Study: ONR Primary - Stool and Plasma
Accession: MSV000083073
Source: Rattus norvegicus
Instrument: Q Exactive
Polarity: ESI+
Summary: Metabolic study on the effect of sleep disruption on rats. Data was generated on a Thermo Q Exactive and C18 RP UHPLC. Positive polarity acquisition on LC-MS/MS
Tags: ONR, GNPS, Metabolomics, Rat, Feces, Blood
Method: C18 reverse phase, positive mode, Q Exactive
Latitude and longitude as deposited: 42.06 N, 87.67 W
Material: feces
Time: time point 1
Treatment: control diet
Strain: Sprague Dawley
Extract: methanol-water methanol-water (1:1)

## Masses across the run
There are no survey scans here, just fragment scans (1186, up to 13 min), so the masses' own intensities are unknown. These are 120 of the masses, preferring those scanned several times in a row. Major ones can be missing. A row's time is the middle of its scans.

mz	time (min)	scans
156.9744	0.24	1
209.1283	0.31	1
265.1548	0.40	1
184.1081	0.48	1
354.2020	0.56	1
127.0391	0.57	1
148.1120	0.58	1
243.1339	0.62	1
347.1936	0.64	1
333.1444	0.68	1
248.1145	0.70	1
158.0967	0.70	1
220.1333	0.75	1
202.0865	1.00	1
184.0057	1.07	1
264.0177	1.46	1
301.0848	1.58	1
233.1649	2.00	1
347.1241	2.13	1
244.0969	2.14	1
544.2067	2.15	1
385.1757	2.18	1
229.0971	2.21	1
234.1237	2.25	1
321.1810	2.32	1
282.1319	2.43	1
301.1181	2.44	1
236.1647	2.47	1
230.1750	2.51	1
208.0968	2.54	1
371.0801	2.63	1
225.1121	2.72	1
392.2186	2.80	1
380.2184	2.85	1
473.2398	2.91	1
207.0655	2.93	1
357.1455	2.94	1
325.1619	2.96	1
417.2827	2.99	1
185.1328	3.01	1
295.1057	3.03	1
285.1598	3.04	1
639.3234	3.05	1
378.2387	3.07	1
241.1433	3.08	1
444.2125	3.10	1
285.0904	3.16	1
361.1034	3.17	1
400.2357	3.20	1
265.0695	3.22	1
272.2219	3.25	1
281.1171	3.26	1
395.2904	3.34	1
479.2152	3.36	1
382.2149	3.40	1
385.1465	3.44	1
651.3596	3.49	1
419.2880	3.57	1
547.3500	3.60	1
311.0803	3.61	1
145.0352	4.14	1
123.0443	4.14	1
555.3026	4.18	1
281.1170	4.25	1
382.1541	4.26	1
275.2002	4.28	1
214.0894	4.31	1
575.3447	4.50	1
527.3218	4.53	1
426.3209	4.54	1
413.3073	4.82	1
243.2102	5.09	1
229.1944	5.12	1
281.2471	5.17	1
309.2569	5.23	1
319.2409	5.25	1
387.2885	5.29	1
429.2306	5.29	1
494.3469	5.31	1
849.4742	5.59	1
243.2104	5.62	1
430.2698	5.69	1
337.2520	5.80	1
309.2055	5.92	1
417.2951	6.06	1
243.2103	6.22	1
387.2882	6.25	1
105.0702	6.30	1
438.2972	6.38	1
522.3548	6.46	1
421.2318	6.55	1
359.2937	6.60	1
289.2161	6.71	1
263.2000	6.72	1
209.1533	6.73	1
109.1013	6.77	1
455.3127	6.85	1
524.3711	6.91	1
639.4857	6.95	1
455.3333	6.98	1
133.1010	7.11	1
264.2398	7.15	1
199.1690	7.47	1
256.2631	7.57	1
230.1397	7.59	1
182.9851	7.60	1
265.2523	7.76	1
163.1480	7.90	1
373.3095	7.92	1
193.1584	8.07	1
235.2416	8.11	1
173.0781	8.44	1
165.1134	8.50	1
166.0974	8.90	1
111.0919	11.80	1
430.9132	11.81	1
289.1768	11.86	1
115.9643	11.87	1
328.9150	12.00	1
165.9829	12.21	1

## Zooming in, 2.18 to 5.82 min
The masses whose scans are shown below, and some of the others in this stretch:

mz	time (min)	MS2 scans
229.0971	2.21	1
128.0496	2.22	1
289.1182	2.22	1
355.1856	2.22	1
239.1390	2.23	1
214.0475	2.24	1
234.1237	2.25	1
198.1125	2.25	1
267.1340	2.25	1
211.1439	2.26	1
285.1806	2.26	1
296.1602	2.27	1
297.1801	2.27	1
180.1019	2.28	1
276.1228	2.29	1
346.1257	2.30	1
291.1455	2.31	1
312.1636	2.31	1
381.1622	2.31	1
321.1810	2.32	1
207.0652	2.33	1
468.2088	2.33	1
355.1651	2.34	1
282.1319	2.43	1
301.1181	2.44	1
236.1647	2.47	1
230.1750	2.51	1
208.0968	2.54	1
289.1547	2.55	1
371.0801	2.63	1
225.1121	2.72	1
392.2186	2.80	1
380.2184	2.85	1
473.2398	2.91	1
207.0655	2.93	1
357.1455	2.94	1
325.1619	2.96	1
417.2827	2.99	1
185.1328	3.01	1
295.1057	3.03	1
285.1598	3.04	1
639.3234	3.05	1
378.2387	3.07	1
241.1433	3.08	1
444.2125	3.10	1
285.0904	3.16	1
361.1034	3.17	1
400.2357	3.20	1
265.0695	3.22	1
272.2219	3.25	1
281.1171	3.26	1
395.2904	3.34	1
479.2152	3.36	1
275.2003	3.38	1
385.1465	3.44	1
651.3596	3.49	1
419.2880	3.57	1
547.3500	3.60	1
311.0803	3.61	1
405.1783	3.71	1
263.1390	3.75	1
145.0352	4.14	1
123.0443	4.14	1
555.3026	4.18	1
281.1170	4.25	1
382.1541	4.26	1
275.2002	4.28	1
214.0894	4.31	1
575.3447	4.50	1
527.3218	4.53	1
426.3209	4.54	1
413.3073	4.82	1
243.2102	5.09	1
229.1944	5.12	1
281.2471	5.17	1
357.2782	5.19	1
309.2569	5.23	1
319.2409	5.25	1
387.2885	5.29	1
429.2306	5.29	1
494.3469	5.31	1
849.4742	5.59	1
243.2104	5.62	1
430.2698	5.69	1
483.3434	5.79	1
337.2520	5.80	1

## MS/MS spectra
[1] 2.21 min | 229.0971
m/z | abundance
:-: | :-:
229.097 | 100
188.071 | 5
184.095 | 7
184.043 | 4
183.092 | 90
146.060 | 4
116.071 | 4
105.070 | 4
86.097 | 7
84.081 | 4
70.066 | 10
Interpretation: Tentative composition C13H13N2O2+.
Assigned peaks: 229.097 precursor; 188.071 C11H10NO2+; 183.092 C12H11N2+; 70.066 C4H8N+
Possible structures for C13H12N2O2 [M+H]+ (probability): CC1=NC(C(=O)O)Cc2c1[nH]c1ccccc21 (0.32); not listed (0.68)

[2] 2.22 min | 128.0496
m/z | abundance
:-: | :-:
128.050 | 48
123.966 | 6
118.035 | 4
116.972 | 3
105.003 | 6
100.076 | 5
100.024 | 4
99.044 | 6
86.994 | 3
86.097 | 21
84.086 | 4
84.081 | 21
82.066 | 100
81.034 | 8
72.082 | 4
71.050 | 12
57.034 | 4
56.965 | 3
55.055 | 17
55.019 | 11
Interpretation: Tentative composition C9H6N+. Another ion of the same compound would help confirm this. Much of the strong signal is not assigned to this ion.

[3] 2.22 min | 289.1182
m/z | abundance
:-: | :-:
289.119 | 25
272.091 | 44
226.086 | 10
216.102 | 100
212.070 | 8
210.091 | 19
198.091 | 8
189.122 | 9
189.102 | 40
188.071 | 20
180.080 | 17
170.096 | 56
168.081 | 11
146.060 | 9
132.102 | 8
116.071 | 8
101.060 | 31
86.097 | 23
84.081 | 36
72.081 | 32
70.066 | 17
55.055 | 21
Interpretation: C15H17N2O4+; most likely C15H16N2O4 as [M+H]+. No structure assigned.
Assigned peaks: 289.119 precursor; 272.091 C15H14NO4+; 226.086 C14H12NO2+; 216.102 C13H14NO2+; 212.070 C13H10NO2+; 210.091 C14H12NO+; 198.091 C13H12NO+; 189.102 C11H13N2O+; 188.071 C11H10NO2+; 180.080 C13H10N+; 170.096 C12H12N+; 168.081 C12H10N+; 146.060 C9H8NO+; 116.071 C5H10NO2+; 101.060 C5H9O2+; 86.097 C5H12N+; 84.081 C5H10N+; 72.081 C4H10N+; 70.066 C4H8N+; 55.055 C4H7+
Possible structures for C15H16N2O4 [M+H]+ (probability): O=C(O)CCC1NC(C(=O)O)Cc2c1[nH]c1ccccc21 (0.27); not listed (0.73)

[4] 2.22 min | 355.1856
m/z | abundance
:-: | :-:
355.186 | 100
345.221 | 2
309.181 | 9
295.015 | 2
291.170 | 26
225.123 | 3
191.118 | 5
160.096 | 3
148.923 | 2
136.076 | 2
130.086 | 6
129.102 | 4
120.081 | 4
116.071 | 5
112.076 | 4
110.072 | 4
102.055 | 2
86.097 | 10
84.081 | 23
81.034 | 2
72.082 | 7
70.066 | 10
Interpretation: Level 4: C17H26N2O6 | [M+H]+.
Assigned peaks: 355.186 precursor; 309.181 C16H25N2O4+; 291.170 C16H23N2O3+; 191.118 C11H15N2O+; 160.096 C7H14NO3+; 136.076 C8H10NO+; 130.086 C6H12NO2+; 129.102 C6H13N2O+; 120.081 C8H10N+; 116.071 C5H10NO2+; 112.076 C6H10NO+; 102.055 C4H8NO2+; 86.097 C5H12N+; 84.081 C5H10N+; 81.034 C5H5O+; 72.082 C4H10N+; 70.066 C4H8N+

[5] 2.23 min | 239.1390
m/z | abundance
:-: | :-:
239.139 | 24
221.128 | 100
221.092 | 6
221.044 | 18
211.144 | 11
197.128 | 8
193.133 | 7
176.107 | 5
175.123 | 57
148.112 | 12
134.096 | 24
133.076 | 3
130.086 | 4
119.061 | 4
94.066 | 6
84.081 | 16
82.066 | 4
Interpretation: Ion formula C12H19N2O3+; adduct and structure open.
Assigned peaks: 239.139 precursor; 221.128 C12H17N2O2+; 211.144 C11H19N2O2+; 197.128 C10H17N2O2+; 193.133 C11H17N2O+; 176.107 C11H14NO+; 175.123 C11H15N2+; 148.112 C10H14N+; 134.096 C9H12N+; 130.086 C6H12NO2+; 94.066 C6H8N+; 84.081 C5H10N+

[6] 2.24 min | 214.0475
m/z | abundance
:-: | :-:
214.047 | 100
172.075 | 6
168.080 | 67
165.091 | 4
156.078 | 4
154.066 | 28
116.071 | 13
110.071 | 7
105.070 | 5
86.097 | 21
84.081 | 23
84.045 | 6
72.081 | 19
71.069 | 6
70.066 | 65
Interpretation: Tentative composition C10H9NNaO3+. Another ion of the same compound would help confirm this.

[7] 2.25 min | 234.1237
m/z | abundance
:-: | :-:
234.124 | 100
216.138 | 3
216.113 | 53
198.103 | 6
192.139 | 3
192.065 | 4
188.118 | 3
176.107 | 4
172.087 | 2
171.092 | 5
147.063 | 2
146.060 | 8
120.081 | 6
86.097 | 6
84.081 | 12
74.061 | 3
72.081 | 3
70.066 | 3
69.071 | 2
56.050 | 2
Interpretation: Tentative composition C12H16N3O2+.
Assigned peaks: 234.124 precursor; 216.113 C12H14N3O+; 198.103 C12H12N3+; 188.118 C11H14N3+; 176.107 C11H14NO+; 171.092 C11H11N2+; 146.060 C9H8NO+; 120.081 C8H10N+; 86.097 C5H12N+; 84.081 C5H10N+; 74.061 C3H8NO+; 72.081 C4H10N+; 70.066 C4H8N+

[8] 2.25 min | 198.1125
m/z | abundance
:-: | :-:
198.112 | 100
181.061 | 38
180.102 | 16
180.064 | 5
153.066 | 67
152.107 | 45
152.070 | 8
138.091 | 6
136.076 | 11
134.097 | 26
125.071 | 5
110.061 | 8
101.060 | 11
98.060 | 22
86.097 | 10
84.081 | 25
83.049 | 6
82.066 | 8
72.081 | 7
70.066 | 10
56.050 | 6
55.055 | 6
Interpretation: Ion formula C10H16NO3+; adduct and structure open.
Assigned peaks: 198.112 precursor; 180.102 C10H14NO2+; 152.107 C9H14NO+; 152.070 C8H10NO2+; 138.091 C8H12NO+; 136.076 C8H10NO+; 134.097 C9H12N+; 110.061 C6H8NO+; 101.060 C5H9O2+; 98.060 C5H8NO+; 86.097 C5H12N+; 84.081 C5H10N+; 83.049 C5H7O+; 82.066 C5H8N+; 72.081 C4H10N+; 70.066 C4H8N+; 56.050 C3H6N+; 55.055 C4H7+

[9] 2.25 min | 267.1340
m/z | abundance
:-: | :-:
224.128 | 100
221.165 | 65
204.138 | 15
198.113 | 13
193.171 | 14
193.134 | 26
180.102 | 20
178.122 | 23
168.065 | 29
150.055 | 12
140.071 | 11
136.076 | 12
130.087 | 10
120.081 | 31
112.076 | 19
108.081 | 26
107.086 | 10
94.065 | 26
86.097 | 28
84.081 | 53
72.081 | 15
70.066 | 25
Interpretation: C13H19N2O4+; most likely C13H18N2O4 as [M+H]+. No structure assigned. Likely class: Carboxylic acids and derivatives. This scan alone may not settle the call.
Assigned peaks: 224.128 C12H18NO3+; 198.113 C10H16NO3+; 193.134 C11H17N2O+; 180.102 C10H14NO2+; 178.122 C11H16NO+; 168.065 C8H10NO3+; 150.055 C8H8NO2+; 140.071 C7H10NO2+; 136.076 C8H10NO+; 130.087 C6H12NO2+; 120.081 C8H10N+; 112.076 C6H10NO+; 108.081 C7H10N+; 107.086 C8H11+; 94.065 C6H8N+; 86.097 C5H12N+; 84.081 C5H10N+; 72.081 C4H10N+; 70.066 C4H8N+
Possible structures for C13H18N2O4 [M+H]+ (probability): COC(=O)C(Cc1ccccc1)NC(=O)C(N)CO (in silico) (0.15); COC(=O)C(Cc1ccccc1)NC(=O)C(O)CN (0.03); not listed (0.82)

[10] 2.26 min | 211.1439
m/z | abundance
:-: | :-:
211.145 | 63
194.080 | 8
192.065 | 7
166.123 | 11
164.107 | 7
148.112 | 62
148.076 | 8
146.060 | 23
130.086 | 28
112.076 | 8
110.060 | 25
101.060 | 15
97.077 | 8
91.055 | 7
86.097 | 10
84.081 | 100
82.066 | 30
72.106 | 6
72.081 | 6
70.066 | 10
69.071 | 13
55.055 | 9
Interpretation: Ion formula C11H19N2O2+; adduct and structure open. Likely class: Carboxylic acids and derivatives.
Assigned peaks: 211.145 precursor; 166.123 C10H16NO+; 164.107 C10H14NO+; 148.112 C10H14N+; 148.076 C9H10NO+; 130.086 C6H12NO2+; 112.076 C6H10NO+; 110.060 C6H8NO+; 101.060 C5H9O2+; 97.077 C5H9N2+; 91.055 C7H7+; 86.097 C5H12N+; 84.081 C5H10N+; 82.066 C5H8N+; 72.081 C4H10N+; 70.066 C4H8N+; 69.071 C5H9+; 55.055 C4H7+
Possible structures for C11H18N2O2 [M+H]+ (probability): NC(CCCCNC1=CC=CC1)C(=O)O (in silico) (0.11); NC(CCCCN1C=CC=CC1)C(=O)O (in silico) (0.06); not listed (0.83)

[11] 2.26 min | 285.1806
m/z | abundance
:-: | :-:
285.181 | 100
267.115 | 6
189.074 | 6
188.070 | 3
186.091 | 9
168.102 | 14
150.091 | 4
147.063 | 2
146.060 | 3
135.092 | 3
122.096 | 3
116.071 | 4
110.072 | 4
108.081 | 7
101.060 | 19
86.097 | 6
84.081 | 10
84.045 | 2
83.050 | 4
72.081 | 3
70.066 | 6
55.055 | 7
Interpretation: Tentative composition C14H25N2O4+.
Assigned peaks: 285.181 precursor; 186.091 C12H12NO+; 168.102 C9H14NO2+; 150.091 C9H12NO+; 146.060 C9H8NO+; 135.092 C8H11N2+; 122.096 C8H12N+; 116.071 C5H10NO2+; 108.081 C7H10N+; 101.060 C5H9O2+; 86.097 C5H12N+; 84.081 C5H10N+; 84.045 C4H6NO+; 83.050 C5H7O+; 72.081 C4H10N+; 70.066 C4H8N+; 55.055 C4H7+
Possible structures for C14H24N2O4 [M+H]+ (probability): O=C(O)CCCCN=CCCC=NCCCCC(=O)O (in silico) (0.13); not listed (0.87)

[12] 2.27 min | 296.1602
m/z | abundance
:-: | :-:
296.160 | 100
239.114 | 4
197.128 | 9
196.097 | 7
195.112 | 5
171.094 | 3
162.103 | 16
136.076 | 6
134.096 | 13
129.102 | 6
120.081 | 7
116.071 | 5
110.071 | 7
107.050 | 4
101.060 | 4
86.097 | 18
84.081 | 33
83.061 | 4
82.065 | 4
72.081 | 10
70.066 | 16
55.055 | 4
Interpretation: Ion formula C14H22N3O4+; adduct and structure open.
Assigned peaks: 296.160 precursor; 197.128 C10H17N2O2+; 196.097 C10H14NO3+; 162.103 C9H12N3+; 136.076 C8H10NO+; 134.096 C9H12N+; 129.102 C6H13N2O+; 120.081 C8H10N+; 116.071 C5H10NO2+; 110.071 C5H8N3+; 107.050 C7H7O+; 101.060 C5H9O2+; 86.097 C5H12N+; 84.081 C5H10N+; 83.061 C4H7N2+; 82.065 C5H8N+; 72.081 C4H10N+; 70.066 C4H8N+; 55.055 C4H7+
Possible structures for C14H18N2O4 [M+NH4]+ (probability): tyrosyl-proline, NC(Cc1ccc(O)cc1)C(=O)N1CCCC1C(=O)O (0.15); prolyltyrosine, O=C(O)C(Cc1ccc(O)cc1)NC(=O)C1CCCN1 (0.05); not listed (0.80)

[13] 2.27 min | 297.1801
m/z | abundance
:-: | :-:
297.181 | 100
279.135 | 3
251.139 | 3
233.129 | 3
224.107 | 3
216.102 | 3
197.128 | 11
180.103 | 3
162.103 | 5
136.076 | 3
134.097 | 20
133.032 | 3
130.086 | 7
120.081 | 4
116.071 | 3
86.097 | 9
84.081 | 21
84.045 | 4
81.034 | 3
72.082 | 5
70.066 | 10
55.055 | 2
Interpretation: Tentative composition C15H25N2O4+. Another ion of the same compound would help confirm this.
Assigned peaks: 297.181 precursor; 251.139 C13H19N2O3+; 233.129 C13H17N2O2+; 216.102 C13H14NO2+; 197.128 C10H17N2O2+; 180.103 C10H14NO2+; 162.103 C11H14O+•; 136.076 C8H10NO+; 134.097 C9H12N+; 130.086 C6H12NO2+; 120.081 C8H10N+; 116.071 C5H10NO2+; 86.097 C5H12N+; 84.081 C5H10N+; 84.045 C4H6NO+; 81.034 C5H5O+; 72.082 C4H10N+; 70.066 C4H8N+; 55.055 C4H7+

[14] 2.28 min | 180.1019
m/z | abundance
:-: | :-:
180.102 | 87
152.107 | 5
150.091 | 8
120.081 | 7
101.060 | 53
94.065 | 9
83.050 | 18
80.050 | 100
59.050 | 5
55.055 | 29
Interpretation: Ion formula C10H14NO2+; adduct and structure open.
Assigned peaks: 180.102 precursor; 152.107 C9H14NO+; 150.091 C9H12NO+; 120.081 C8H10N+; 101.060 C5H9O2+; 94.065 C6H8N+; 83.050 C5H7O+; 80.050 C5H6N+; 59.050 C3H7O+; 55.055 C4H7+

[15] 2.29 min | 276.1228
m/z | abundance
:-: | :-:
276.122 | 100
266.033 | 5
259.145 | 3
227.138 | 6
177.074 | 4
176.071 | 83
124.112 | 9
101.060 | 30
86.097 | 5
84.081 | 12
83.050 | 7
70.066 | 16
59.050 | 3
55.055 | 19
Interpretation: Ion formula C15H18NO4+; adduct and structure open.
Assigned peaks: 276.122 precursor; 176.071 C10H10NO2+; 124.112 C8H14N+; 101.060 C5H9O2+; 86.097 C5H12N+; 84.081 C5H10N+; 83.050 C5H7O+; 70.066 C4H8N+; 55.055 C4H7+

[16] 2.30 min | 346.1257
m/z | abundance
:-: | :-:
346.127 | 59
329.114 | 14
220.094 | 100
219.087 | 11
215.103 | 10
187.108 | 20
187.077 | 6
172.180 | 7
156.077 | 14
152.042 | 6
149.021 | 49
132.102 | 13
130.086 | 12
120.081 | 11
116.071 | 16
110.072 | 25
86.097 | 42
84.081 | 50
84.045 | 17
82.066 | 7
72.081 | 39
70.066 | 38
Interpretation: C16H21NNaO6+; most likely C16H21NO6 as [M+Na]+. No structure assigned. Another ion of the same compound would help confirm this.
Assigned peaks: 346.127 precursor; 220.094 C10H15NNaO3+; 219.087 C9H15O6+; 149.021 C6H6NaO3+; 132.102 C6H14NO2+; 130.086 C6H12NO2+; 120.081 C8H10N+; 116.071 C5H10NO2+; 86.097 C5H12N+; 84.081 C5H10N+; 84.045 C4H6NO+; 82.066 C5H8N+; 72.081 C4H10N+; 70.066 C4H8N+

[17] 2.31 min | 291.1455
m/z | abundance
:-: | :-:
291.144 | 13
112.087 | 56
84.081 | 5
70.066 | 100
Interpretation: Small ions: 112.087 C5H10N3+, 70.066 C4H8N+. Often a marker: 70.066 (proline immonium); isomers are possible. Ranked ion formulas (unconfirmed): C14H19N4O3+, score 0.38.

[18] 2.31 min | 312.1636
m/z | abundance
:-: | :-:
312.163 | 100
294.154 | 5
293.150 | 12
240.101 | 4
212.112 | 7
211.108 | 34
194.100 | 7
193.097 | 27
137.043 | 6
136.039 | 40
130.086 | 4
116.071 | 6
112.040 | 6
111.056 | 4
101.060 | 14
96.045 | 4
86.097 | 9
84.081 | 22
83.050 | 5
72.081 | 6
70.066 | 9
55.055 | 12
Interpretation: Tentative composition C16H26NO3S+.
Assigned peaks: 312.163 precursor; 136.039 C7H6NO2+; 130.086 C6H12NO2+; 116.071 C5H10NO2+; 112.040 C5H6NO2+; 101.060 C5H9O2+; 96.045 C5H6NO+; 86.097 C5H12N+; 84.081 C5H10N+; 83.050 C5H7O+; 72.081 C4H10N+; 70.066 C4H8N+; 55.055 C4H7+

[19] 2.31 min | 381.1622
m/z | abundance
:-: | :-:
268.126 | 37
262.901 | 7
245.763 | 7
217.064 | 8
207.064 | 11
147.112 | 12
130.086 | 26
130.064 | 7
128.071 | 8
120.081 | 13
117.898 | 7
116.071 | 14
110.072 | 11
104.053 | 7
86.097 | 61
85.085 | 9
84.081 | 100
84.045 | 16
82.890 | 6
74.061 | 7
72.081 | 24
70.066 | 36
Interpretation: Small ions: 147.112 C6H15N2O2+, 128.071 C6H10NO2+, 120.081 C8H10N+, 116.071 C5H10NO2+, 86.097 C5H12N+, 84.081 C5H10N+, 84.045 C4H6NO+, 74.061 C3H8NO+, 72.081 C4H10N+, 70.066 C4H8N+. Often a marker: 86.097 (leucine or isoleucine immonium), 84.081 (lysine or pipecolate immonium), 84.045 (glutamate or glutamine fragment); isomers are possible. Ranked ion formulas (unconfirmed): C22H25N2O2S+, score 0.38.

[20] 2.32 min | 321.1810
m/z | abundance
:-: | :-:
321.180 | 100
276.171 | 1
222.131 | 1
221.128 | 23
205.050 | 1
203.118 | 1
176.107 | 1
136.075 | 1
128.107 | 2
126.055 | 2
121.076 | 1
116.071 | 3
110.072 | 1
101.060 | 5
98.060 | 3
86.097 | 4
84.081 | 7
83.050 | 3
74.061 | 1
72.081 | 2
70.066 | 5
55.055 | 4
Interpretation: Tentative composition C17H25N2O4+. This scan alone may not settle the call.
Assigned peaks: 321.180 precursor; 221.128 C12H17N2O2+; 205.050 C11H9O4+; 203.118 C12H15N2O+; 176.107 C11H14NO+; 128.107 C7H14NO+; 126.055 C6H8NO2+; 121.076 C7H9N2+; 116.071 C5H10NO2+; 101.060 C5H9O2+; 98.060 C5H8NO+; 86.097 C5H12N+; 84.081 C5H10N+; 83.050 C5H7O+; 74.061 C3H8NO+; 72.081 C4H10N+; 70.066 C4H8N+; 55.055 C4H7+

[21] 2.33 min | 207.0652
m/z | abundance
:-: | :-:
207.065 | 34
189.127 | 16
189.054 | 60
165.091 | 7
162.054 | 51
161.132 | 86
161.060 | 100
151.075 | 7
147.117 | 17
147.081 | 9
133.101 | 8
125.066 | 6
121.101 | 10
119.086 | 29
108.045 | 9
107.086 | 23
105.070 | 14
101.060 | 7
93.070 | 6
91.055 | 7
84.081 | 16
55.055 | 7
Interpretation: Losses from the precursor: H2O to 189.054, CH2O2 to 161.060. Small ions: 119.086 C9H11+, 105.070 C8H9+, 101.060 C5H9O2+, 93.070 C7H9+, 91.055 C7H7+.

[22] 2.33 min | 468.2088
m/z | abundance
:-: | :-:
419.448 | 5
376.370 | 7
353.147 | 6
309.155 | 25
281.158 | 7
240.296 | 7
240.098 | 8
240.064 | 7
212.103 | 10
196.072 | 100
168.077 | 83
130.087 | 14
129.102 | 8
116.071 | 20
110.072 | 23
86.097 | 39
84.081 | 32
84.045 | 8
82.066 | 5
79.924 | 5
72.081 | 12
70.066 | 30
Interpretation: C20H30N5O8+; most likely C20H29N5O8 as [M+H]+. No structure assigned.
Assigned peaks: 240.098 C10H14N3O4+; 212.103 C9H14N3O3+; 196.072 C8H10N3O3+; 168.077 C7H10N3O2+; 130.087 C6H12NO2+; 129.102 C6H13N2O+; 116.071 C5H10NO2+; 110.072 C5H8N3+; 86.097 C5H12N+; 84.081 C5H10N+; 84.045 C4H6NO+; 82.066 C5H8N+; 72.081 C4H10N+; 70.066 C4H8N+

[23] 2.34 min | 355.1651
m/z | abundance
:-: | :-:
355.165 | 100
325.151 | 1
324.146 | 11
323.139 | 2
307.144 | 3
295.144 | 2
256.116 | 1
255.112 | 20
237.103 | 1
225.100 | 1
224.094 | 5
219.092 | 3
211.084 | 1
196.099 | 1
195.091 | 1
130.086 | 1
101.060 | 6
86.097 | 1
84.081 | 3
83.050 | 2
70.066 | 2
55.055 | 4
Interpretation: Ranked ion formulas (unconfirmed): C20H23N2O4+, score 0.88. Top candidate: [M+H]+ of C20H22N2O4. Assuming C20H23N2O4+: fragment formulas: 323.139 C19H19N2O3+, 307.144 C19H19N2O2+, 295.144 C18H19N2O2+, 255.112 C15H15N2O2+, 237.103 C15H13N2O+, 219.092 C15H11N2+, 195.091 C13H11N2+, 130.086 C6H12NO2+, 101.060 C5H9O2+, 86.097 C5H12N+, 84.081 C5H10N+, 83.050 C5H7O+, 70.066 C4H8N+, 55.055 C4H7+.

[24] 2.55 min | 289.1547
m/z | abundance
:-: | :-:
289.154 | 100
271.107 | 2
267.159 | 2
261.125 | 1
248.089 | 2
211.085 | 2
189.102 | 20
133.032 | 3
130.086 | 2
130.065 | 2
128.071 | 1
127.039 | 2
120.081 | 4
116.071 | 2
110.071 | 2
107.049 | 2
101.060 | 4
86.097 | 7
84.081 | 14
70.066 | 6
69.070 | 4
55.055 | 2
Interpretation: Ranked ion formulas (unconfirmed): C16H21N2O3+, score 0.59. Top candidate: [M+H]+ of C16H20N2O3. Assuming C16H21N2O3+: fragment formulas: 261.125 C14H17N2O3+, 189.102 C11H13N2O+, 130.086 C6H12NO2+, 130.065 C9H8N+, 128.071 C6H10NO2+, 127.039 C6H7O3+, 120.081 C8H10N+, 116.071 C5H10NO2+, 107.049 C7H7O+, 101.060 C5H9O2+, 86.097 C5H12N+, 84.081 C5H10N+, 70.066 C4H8N+, 69.070 C5H9+, 55.055 C4H7+.

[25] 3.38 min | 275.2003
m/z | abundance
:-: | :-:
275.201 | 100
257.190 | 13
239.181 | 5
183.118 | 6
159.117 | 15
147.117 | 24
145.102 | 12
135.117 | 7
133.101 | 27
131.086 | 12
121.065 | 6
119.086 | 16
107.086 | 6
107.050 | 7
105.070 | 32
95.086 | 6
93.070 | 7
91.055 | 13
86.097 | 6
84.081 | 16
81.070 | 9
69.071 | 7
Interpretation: Losses from the precursor: H2O to 257.190. Small ions: 159.117 C12H15+, 147.117 C11H15+, 145.102 C11H13+, 135.117 C10H15+, 133.101 C10H13+, 131.086 C10H11+, 121.065 C8H9O+, 119.086 C9H11+, 107.086 C8H11+, 107.050 C7H7O+, 105.070 C8H9+, 95.086 C7H11+, 93.070 C7H9+, 91.055 C7H7+, 86.097 C5H12N+, 84.081 C5H10N+, 81.070 C6H9+, 69.071 C5H9+. Often a marker: 91.055 (benzyl or tropylium), 86.097 (leucine or isoleucine immonium), 84.081 (lysine or pipecolate immonium); isomers are possible.

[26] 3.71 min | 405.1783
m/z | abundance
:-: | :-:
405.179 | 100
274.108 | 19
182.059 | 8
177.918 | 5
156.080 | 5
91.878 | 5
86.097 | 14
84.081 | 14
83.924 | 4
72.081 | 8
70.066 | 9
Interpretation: Tentative composition C22H26N2NaO4+.
Assigned peaks: 405.179 precursor; 274.108 C15H16NO4+; 182.059 C12H8NO+; 86.097 C5H12N+; 84.081 C5H10N+; 72.081 C4H10N+; 70.066 C4H8N+

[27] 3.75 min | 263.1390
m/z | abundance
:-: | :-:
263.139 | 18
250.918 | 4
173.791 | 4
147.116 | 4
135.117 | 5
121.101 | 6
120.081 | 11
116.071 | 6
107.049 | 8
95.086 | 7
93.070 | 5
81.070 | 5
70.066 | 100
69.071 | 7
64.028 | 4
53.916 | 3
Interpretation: [M+H]+ of C14H18N2O3; probably Prolylyphenylalanine, O=C(O)C(Cc1ccccc1)NC(=O)C1CCCN1 or a near isomer. Likely class: Carboxylic acids and derivatives.
Assigned peaks: 263.139 precursor; 147.116 C11H15+; 135.117 C10H15+; 121.101 C9H13+; 120.081 C8H10N+; 116.071 C5H10NO2+; 107.049 C7H7O+; 95.086 C7H11+; 93.070 C7H9+; 81.070 C6H9+; 70.066 C4H8N+; 69.071 C5H9+

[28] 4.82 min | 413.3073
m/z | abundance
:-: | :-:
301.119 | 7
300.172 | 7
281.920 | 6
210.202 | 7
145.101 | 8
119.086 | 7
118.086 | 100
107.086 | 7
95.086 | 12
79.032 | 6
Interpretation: Small ions: 145.101 C11H13+, 119.086 C9H11+, 118.086 C5H12NO2+, 107.086 C8H11+, 95.086 C7H11+.

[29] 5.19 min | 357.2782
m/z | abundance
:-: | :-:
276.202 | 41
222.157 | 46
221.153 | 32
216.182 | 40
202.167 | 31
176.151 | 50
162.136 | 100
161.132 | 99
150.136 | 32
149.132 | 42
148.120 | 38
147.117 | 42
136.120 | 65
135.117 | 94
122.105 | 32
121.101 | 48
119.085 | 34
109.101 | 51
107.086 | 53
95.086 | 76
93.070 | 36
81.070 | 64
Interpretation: Tentative composition C24H37O2+. Possibly formed in the source. Much of the strong signal is not assigned to this ion.

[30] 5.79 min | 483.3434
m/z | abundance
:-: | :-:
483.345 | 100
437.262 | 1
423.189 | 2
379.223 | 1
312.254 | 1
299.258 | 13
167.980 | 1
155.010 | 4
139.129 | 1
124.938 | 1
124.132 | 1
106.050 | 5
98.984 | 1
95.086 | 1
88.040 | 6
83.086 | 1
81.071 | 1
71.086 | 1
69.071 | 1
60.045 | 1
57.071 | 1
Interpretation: Small ions: 106.050 C3H8NO3+, 95.086 C7H11+, 88.040 C3H6NO2+, 83.086 C6H11+, 81.071 C6H9+, 71.086 C5H11+, 60.045 C2H6NO+, 57.071 C4H9+. Ranked ion formulas (unconfirmed): C26H47N2O6+, score 0.10.

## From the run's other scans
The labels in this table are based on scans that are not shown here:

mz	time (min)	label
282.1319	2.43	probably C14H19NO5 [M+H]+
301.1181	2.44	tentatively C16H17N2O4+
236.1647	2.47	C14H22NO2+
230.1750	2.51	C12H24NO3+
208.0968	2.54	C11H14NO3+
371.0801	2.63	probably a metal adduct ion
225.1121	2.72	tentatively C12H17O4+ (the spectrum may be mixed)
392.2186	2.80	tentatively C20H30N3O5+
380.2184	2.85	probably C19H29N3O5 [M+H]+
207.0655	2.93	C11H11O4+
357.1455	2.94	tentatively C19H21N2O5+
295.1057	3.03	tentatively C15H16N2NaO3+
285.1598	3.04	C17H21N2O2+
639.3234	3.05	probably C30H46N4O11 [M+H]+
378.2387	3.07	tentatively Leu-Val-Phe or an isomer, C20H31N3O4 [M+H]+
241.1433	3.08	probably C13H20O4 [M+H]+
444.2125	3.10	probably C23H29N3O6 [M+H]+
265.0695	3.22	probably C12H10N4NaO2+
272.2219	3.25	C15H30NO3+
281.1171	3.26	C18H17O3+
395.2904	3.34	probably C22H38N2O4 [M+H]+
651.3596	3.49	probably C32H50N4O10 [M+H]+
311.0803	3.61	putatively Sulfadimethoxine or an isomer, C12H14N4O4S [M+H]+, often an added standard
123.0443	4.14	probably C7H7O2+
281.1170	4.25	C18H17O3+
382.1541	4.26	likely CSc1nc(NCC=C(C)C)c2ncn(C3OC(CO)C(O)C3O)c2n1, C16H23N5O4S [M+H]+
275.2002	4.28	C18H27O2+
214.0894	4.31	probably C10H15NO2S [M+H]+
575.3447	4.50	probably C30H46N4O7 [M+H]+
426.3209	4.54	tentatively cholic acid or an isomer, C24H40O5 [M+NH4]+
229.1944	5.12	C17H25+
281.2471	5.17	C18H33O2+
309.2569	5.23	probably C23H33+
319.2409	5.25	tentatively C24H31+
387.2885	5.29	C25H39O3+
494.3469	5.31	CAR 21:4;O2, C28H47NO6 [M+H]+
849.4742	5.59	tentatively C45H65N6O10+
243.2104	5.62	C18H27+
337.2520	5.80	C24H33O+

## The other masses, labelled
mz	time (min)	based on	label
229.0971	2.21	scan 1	tentatively C13H13N2O2+
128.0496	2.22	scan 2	tentatively C9H6N+ (the spectrum may be mixed)
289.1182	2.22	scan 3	probably C15H16N2O4 [M+H]+
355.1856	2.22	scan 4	probably C17H26N2O6 [M+H]+
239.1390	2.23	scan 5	C12H19N2O3+
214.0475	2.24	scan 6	tentatively C10H9NNaO3+
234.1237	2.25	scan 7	tentatively C12H16N3O2+
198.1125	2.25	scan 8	C10H16NO3+
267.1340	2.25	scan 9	probably C13H18N2O4 [M+H]+
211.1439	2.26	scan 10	C11H19N2O2+
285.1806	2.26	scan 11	tentatively C14H25N2O4+
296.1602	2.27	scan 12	C14H22N3O4+
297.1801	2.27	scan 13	tentatively C15H25N2O4+
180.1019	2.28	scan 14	C10H14NO2+
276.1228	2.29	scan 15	C15H18NO4+
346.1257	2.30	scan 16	probably C16H21NO6 [M+Na]+
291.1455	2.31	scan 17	unknown
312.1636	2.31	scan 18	tentatively C16H26NO3S+
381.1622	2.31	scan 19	unknown
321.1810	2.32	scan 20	tentatively C17H25N2O4+
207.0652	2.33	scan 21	unknown
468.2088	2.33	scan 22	probably C20H29N5O8 [M+H]+
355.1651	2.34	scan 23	unknown
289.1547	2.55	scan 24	unknown
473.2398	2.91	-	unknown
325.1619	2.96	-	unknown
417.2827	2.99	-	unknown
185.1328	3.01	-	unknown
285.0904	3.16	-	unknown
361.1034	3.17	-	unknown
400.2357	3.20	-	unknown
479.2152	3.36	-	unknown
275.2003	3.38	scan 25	unknown
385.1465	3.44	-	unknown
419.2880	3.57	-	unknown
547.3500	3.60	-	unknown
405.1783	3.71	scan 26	tentatively C22H26N2NaO4+
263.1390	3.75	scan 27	likely Prolylyphenylalanine or an isomer, C14H18N2O3 [M+H]+
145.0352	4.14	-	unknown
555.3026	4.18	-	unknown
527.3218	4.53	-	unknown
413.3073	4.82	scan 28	unknown
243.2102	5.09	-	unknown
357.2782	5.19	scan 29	tentatively C24H37O2+ (the spectrum may be mixed)
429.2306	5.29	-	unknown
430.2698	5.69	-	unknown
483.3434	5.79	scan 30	unknown